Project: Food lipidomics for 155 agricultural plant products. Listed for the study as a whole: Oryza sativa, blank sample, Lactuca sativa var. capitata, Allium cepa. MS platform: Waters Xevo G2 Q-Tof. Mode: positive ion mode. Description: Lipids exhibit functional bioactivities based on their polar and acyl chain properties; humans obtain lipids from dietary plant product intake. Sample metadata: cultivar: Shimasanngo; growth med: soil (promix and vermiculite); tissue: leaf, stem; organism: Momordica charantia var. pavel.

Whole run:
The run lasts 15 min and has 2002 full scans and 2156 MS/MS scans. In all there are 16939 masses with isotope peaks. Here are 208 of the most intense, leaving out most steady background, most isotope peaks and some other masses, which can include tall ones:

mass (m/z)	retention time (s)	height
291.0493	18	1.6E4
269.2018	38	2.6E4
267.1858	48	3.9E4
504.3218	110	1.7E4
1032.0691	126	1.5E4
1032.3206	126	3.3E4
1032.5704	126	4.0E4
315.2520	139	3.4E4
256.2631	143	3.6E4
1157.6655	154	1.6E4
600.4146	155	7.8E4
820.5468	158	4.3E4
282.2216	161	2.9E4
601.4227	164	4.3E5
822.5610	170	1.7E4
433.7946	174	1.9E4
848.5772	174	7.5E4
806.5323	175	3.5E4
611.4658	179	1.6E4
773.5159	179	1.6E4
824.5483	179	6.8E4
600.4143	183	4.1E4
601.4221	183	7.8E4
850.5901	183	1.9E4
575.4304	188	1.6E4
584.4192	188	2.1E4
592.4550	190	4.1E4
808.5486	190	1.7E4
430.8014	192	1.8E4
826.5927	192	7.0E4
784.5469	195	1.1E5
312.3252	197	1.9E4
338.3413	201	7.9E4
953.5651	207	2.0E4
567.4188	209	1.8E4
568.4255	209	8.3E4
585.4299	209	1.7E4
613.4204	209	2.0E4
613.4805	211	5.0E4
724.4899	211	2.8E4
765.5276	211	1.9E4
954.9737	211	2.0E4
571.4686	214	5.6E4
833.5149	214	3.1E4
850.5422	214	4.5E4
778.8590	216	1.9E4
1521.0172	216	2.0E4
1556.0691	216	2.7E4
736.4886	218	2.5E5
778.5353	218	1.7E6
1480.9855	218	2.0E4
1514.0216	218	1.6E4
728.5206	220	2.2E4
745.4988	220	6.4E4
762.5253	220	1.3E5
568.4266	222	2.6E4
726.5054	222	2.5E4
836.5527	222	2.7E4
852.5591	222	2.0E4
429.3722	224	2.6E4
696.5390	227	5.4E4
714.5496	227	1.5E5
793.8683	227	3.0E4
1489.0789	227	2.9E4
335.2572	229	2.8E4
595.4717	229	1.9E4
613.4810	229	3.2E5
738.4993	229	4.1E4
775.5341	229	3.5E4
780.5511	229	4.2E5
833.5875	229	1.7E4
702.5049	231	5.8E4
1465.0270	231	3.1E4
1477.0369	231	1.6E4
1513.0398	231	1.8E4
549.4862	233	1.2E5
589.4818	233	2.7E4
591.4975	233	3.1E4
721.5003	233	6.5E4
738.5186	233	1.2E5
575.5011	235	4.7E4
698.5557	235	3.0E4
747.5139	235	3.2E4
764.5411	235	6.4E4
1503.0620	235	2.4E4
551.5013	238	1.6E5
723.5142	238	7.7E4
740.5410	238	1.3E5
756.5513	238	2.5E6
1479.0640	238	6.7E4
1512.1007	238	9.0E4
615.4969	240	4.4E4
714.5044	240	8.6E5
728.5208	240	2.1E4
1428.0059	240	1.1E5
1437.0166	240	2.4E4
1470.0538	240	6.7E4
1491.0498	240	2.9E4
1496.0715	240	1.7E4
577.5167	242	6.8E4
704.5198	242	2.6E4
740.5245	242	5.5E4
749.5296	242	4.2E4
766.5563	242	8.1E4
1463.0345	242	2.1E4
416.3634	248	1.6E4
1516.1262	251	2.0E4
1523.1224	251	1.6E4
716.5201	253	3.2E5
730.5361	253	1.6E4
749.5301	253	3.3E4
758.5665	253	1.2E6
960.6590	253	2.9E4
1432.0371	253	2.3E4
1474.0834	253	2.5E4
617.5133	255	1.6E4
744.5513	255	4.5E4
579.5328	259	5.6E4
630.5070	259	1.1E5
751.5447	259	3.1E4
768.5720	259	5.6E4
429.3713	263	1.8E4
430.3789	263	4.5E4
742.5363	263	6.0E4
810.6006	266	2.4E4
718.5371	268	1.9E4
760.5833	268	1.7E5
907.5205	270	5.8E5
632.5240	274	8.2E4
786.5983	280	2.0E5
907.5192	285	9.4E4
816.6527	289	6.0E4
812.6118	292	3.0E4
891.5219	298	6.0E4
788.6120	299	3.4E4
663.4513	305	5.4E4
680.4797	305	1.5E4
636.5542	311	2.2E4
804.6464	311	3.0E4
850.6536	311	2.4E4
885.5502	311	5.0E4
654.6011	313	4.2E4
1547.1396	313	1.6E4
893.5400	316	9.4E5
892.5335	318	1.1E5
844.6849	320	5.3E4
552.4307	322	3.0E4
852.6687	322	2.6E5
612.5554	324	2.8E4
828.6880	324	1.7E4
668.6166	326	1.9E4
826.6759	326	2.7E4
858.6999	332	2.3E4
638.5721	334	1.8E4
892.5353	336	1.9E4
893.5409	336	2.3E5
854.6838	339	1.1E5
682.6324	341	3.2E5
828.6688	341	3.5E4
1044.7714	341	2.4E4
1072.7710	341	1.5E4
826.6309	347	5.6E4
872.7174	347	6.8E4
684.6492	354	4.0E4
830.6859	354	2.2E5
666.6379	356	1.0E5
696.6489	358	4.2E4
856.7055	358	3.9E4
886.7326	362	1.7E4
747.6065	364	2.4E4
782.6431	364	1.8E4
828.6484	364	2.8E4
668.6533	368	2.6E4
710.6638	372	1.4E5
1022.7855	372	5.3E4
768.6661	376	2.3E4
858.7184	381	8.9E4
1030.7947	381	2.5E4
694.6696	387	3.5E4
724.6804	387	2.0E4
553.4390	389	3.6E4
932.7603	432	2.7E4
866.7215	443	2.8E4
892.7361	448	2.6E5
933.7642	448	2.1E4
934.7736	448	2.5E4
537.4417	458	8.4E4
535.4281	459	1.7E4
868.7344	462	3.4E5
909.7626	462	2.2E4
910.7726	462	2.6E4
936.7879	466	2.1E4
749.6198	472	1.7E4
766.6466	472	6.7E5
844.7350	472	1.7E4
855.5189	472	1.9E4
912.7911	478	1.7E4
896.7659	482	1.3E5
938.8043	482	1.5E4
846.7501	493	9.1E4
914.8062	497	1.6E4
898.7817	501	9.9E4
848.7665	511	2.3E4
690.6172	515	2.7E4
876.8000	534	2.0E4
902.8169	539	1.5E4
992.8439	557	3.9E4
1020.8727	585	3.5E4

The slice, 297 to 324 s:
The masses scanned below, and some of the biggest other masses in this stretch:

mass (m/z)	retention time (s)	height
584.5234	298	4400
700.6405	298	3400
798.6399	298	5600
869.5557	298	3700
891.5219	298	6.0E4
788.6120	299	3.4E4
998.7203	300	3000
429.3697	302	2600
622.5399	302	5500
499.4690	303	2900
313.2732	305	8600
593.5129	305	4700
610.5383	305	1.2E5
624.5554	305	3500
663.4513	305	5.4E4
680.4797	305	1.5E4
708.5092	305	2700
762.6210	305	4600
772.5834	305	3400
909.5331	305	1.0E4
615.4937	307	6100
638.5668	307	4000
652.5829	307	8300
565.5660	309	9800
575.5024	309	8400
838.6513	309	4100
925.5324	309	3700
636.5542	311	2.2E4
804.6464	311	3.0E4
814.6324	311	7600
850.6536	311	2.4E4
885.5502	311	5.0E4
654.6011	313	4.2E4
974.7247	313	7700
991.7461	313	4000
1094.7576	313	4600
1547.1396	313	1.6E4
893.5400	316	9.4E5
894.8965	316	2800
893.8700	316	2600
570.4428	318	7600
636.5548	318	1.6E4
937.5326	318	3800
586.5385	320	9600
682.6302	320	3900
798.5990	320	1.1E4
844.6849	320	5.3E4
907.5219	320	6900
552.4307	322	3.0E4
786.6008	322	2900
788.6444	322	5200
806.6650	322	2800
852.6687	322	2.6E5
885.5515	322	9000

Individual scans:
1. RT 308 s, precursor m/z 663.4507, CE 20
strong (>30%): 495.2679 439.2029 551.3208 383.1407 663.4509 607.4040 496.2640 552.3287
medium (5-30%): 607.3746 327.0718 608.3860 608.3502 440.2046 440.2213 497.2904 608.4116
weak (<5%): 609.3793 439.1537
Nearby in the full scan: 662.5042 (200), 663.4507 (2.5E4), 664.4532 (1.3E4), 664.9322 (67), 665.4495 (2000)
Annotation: [M+H]+ of C42H63O4P, probably Tris(2,4-di-tert-butylphenyl)phosphate, CC(C)(C)c1ccc(OP(=O)(Oc2ccc(C(C)(C)C)cc2C(C)(C)C)Oc2ccc(C(C)(C)C)cc2C(C)(C)C)c(C(C)(C)C)c1.

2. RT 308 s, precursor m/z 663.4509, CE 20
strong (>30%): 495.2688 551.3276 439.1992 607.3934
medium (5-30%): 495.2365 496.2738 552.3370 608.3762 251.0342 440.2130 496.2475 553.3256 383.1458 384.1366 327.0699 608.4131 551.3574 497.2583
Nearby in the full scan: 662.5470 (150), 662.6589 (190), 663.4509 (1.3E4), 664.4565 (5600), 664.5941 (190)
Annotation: [M+H]+ of C42H63O4P, probably Tris(2,4-di-tert-butylphenyl)phosphate, CC(C)(C)c1ccc(OP(=O)(Oc2ccc(C(C)(C)C)cc2C(C)(C)C)Oc2ccc(C(C)(C)C)cc2C(C)(C)C)c(C(C)(C)C)c1.

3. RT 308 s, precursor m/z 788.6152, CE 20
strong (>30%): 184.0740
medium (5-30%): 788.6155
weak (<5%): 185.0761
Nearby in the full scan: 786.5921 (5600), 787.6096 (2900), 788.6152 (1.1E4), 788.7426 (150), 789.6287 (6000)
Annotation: Probably PC 36:1, C44H86NO8P, as [M+H]+. Estimated probability 0.85.
Peaks: 788.6155 = precursor; 184.0740 = C5H15NO4P+

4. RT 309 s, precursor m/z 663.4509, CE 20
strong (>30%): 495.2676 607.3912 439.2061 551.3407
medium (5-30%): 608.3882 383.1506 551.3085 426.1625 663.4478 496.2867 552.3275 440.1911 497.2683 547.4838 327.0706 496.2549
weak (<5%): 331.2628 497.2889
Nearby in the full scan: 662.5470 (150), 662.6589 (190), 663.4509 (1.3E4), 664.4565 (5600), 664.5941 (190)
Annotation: Ion formula C42H64O4P+; adduct and structure open.

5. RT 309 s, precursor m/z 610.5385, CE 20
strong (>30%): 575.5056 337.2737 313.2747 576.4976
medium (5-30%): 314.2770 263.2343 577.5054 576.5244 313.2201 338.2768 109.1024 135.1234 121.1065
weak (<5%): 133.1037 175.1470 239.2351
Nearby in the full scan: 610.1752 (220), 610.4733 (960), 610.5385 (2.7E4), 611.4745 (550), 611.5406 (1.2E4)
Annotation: Ion formula C37H72NO5+; adduct and structure open. Estimated probability 0.98. Class: Glycerolipids. This scan alone may not settle the call.
Peaks: 577.5054 = C36H67NO4+•; 576.4976 = C36H66NO4+; 575.5056 = C37H67O4+; 337.2737 = C21H37O3+; 313.2747 = C19H37O3+

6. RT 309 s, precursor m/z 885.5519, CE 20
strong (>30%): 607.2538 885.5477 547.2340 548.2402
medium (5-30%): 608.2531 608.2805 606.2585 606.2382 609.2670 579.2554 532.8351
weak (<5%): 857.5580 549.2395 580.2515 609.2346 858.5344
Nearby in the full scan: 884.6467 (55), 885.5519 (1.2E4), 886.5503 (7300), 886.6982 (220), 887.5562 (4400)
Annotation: Ion C55H73N4O6+, likely [M+H]+ of C55H72N4O6; structure open. Estimated probability 0.84. Class: Tetrapyrroles and derivatives. This scan alone may not settle the call.
Peaks: 885.5477 = precursor; 857.5580 = C54H73N4O5+; 607.2538 = C35H35N4O6+; 606.2585 = C36H36N3O6+; 547.2340 = C33H31N4O4+

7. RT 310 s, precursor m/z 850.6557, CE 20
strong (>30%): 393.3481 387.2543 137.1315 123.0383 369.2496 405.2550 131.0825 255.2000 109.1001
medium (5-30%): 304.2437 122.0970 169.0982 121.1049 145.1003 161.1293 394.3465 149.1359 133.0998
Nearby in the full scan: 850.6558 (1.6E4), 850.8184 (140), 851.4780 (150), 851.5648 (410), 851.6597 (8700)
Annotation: Low-mass fragments fit 122.0970 C8H12N+. No formula scored well. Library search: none.

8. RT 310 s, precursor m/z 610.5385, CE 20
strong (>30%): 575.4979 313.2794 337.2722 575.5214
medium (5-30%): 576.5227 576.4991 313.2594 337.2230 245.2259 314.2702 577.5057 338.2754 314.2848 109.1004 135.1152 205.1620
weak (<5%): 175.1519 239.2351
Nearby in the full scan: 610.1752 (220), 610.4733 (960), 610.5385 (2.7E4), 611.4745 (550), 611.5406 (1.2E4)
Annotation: Ion formula C37H72NO5+; adduct and structure open. This scan alone may not settle the call.

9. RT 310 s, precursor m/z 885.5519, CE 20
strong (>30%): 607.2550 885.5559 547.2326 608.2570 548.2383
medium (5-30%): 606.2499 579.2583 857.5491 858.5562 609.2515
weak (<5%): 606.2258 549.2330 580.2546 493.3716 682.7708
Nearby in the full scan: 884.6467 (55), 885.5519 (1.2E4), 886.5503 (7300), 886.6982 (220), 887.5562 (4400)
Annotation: Ion C55H73N4O6+, likely [M+H]+ of C55H72N4O6; structure open. Estimated probability 0.89. Class: Tetrapyrroles and derivatives.
Peaks: 885.5559 = precursor; 607.2550 = C35H35N4O6+; 606.2499 = C35H34N4O6+•; 579.2583 = C34H35N4O5+; 547.2326 = C33H31N4O4+

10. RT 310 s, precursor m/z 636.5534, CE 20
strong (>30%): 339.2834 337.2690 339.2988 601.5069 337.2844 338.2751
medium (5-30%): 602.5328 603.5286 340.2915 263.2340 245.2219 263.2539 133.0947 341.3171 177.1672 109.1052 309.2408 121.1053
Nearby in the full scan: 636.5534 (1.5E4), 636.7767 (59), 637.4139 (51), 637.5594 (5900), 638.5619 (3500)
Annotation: Ion formula C39H74NO5+; adduct and structure open. Much of the strong signal is not assigned to this ion.

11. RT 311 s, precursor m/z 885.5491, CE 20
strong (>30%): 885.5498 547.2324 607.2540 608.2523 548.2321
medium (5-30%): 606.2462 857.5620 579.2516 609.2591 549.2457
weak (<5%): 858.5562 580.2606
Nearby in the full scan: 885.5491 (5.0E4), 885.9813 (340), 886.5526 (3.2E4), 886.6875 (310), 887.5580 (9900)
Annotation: Ion C55H73N4O6+, likely [M+H]+ of C55H72N4O6; structure open. Estimated probability 0.90.
Peaks: 885.5498 = precursor; 857.5620 = C54H73N4O5+; 607.2540 = C35H35N4O6+; 606.2462 = C35H34N4O6+•; 579.2516 = C35H35N2O6+; 548.2321 = C34H32N2O5+•; 547.2324 = C33H31N4O4+

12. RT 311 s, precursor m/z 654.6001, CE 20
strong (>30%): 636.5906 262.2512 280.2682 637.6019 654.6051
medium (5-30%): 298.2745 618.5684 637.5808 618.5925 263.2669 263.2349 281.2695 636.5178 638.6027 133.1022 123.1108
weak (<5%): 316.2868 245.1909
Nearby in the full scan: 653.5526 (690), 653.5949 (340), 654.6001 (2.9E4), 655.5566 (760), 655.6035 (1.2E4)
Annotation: Ion C40H80NO5+, likely [M+H]+ of C40H79NO5; structure open. Estimated probability 0.89. Class: Sphingolipids. This scan alone may not settle the call.
Peaks: 654.6051 = precursor; 636.5906 = C40H78NO4+; 298.2745 = C18H36NO2+; 245.1909 = C17H25O+

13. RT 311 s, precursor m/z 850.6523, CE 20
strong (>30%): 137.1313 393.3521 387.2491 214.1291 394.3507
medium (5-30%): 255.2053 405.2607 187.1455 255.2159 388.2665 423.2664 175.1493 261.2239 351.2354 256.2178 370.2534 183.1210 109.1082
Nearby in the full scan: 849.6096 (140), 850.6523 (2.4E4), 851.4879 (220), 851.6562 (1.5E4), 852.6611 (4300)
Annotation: No formula scored well. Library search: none.

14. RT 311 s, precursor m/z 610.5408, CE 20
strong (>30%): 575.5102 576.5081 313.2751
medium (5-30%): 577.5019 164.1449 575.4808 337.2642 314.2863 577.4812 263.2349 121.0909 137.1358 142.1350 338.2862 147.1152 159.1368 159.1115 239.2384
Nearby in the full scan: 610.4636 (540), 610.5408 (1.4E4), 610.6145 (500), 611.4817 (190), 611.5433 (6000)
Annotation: Ion formula C37H72NO5+; adduct and structure open. This scan alone may not settle the call.

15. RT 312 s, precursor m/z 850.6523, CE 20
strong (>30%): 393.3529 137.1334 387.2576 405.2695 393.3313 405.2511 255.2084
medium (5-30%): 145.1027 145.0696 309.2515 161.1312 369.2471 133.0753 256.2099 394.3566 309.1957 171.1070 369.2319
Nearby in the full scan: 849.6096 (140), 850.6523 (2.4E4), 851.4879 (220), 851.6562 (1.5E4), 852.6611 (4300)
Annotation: Low-mass fragments fit 137.1334 C10H17+, 133.0753 C8H9N2+. No formula scored well. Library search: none.

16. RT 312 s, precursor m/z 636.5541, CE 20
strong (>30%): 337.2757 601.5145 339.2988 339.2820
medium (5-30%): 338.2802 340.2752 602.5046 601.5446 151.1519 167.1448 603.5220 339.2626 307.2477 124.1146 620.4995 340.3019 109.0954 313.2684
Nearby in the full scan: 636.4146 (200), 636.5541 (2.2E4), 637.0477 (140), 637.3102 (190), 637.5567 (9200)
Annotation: Ion formula C39H74NO5+; adduct and structure open.

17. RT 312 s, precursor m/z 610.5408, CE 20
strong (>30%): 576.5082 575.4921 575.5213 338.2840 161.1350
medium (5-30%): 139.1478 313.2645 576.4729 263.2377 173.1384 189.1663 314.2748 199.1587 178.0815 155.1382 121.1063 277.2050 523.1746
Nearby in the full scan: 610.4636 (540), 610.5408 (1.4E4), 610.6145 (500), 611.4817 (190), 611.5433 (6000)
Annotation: Ion formula C37H72NO5+; adduct and structure open. This scan alone may not settle the call.

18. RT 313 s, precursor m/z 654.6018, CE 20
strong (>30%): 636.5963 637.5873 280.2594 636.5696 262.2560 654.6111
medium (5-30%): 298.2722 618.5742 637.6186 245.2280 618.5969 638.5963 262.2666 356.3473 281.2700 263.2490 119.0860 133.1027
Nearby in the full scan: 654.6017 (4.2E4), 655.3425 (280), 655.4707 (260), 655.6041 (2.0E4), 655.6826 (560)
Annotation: Ion C40H80NO5+, likely [M+H]+ of C40H79NO5; structure open.

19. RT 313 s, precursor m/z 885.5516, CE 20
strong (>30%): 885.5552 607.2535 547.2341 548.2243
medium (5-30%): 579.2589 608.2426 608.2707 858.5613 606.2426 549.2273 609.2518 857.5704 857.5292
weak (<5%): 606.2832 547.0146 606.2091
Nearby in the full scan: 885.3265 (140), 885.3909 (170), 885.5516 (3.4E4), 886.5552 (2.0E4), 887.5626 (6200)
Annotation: Tentative composition C55H73N4O6+. Estimated probability 0.51. Class: Tetrapyrroles and derivatives.
Peaks: 885.5552 = precursor; 607.2535 = C35H35N4O6+; 606.2832 = C38H40NO6+; 579.2589 = C34H35N4O5+; 547.2341 = C33H31N4O4+

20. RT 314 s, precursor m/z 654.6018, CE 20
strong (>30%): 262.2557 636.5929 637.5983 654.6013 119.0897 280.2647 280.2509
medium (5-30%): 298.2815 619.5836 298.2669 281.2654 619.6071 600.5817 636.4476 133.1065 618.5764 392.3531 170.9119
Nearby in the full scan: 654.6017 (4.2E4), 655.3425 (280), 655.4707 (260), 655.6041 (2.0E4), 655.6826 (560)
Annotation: Tentative composition C40H80NO5+.

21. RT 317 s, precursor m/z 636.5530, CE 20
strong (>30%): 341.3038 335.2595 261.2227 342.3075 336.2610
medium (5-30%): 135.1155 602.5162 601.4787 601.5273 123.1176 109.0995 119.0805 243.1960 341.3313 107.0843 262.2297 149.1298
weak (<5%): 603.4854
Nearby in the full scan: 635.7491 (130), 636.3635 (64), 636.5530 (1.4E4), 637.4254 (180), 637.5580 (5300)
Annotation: Ion C39H74NO5+, likely [M+NH4]+ of C39H70O5; structure open. Estimated probability 0.98.
Peaks: 602.5162 = C38H68NO4+; 341.3038 = C21H41O3+; 335.2595 = C21H35O3+; 261.2227 = C18H29O+; 243.1960 = C14H27O3+; 123.1176 = C9H15+

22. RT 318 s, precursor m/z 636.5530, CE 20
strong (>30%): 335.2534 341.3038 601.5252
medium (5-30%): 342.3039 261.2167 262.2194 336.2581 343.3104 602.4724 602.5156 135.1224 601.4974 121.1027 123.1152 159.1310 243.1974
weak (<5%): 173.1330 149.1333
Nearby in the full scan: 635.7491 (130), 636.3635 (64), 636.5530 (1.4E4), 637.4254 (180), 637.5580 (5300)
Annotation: Ion formula C39H74NO5+; adduct and structure open. This scan alone may not settle the call. Much of the strong signal is not assigned to this ion.

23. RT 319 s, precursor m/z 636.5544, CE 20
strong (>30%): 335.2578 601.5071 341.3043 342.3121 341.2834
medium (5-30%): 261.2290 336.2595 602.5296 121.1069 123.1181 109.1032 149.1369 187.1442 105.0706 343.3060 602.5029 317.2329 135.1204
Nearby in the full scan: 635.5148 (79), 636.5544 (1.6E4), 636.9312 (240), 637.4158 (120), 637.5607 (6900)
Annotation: Ion formula C39H74NO5+; adduct and structure open. Estimated probability 0.99. Class: Glycerolipids.
Peaks: 602.5296 = C39H70O4+•; 341.3043 = C21H41O3+; 341.2834 = C24H37O+; 335.2578 = C21H35O3+; 317.2329 = C17H33O5+; 105.0706 = C8H9+

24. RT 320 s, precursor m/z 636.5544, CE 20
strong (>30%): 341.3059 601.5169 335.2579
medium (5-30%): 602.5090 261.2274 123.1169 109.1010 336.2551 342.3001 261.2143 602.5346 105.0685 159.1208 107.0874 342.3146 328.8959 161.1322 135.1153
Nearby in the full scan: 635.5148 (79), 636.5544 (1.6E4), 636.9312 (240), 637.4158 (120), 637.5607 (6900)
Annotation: diacylglycerol; DG 18:0_18:3; C39H70O5; [M+NH4]+.
Peaks: 601.5169 = C39H69O4+; 342.3146 = C24H40N+; 342.3001 = C20H40NO3+; 341.3059 = C21H41O3+; 336.2551 = C20H34NO3+; 335.2579 = C21H35O3+; 161.1322 = C12H17+; 123.1169 = C9H15+; 109.1010 = C8H13+

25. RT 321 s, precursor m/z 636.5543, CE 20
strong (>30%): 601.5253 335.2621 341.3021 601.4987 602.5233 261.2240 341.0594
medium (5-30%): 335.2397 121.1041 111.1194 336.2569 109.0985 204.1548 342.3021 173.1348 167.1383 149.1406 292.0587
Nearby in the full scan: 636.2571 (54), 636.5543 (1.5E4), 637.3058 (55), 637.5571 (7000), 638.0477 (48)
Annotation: Ion formula C39H74NO5+; adduct and structure open. This scan alone may not settle the call.

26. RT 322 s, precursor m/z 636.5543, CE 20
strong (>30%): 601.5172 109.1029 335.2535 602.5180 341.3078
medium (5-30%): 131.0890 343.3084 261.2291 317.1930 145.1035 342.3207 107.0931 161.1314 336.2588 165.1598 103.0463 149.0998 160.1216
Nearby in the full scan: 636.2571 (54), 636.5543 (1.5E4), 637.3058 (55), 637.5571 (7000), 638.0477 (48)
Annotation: Ion formula C39H74NO5+; adduct and structure open. This scan alone may not settle the call.

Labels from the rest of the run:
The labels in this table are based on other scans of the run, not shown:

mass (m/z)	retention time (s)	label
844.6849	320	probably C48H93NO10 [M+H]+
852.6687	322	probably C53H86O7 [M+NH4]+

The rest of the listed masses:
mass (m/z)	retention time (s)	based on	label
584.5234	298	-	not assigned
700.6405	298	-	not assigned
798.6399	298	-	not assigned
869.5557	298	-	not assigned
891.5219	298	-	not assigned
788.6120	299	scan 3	likely PC 36:1, C44H86NO8P [M+H]+
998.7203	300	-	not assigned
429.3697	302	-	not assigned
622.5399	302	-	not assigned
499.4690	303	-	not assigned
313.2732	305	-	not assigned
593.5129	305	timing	probably [M+H]+ of the molecule that gives 610.5383 (C37H68O5)
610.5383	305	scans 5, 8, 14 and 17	probably C37H72NO5+, which with 593.5129 and 615.4937 fits [M+NH4]+ of C37H68O5
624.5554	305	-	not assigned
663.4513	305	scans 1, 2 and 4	likely Tris(2,4-di-tert-butylphenyl)phosphate, C42H63O4P [M+H]+, usually a lab contaminant
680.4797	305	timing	probably [M+NH4]+ of the molecule that gives 663.4513 (likely Tris(2,4-di-tert-butylphenyl)phosphate), usually a lab contaminant
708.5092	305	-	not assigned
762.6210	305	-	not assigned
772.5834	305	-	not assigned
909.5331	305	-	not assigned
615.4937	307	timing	probably [M+Na]+ of the molecule that gives 610.5383 (C37H68O5)
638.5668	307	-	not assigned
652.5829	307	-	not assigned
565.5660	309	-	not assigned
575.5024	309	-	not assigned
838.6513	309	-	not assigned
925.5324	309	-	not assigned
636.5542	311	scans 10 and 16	probably C39H74NO5+ (the spectrum may be mixed)
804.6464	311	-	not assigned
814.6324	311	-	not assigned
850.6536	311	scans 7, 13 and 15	not assigned
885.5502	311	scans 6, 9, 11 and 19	probably C55H72N4O6 [M+H]+
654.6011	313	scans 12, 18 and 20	probably C40H79NO5 [M+H]+
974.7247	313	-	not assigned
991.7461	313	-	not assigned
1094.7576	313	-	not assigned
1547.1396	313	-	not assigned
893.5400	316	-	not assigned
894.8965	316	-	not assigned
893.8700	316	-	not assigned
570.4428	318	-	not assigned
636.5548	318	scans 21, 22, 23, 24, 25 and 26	DG 18:0_18:3, C39H70O5 [M+NH4]+
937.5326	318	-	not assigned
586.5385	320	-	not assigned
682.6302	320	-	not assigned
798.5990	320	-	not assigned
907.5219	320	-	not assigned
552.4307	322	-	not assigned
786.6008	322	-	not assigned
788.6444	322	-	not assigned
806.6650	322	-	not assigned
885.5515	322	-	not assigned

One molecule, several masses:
- At 305 s, 2 masses probably come from one molecule, likely Tris(2,4-di-tert-butylphenyl)phosphate (C42H63O4P), usually a lab contaminant: 663.4513 [M+H]+ and 680.4797 [M+NH4]+.
- At 305 s, 3 masses probably come from one molecule, C37H68O5: 610.5383 [M+NH4]+, 593.5129 [M+H]+ and 615.4937 [M+Na]+.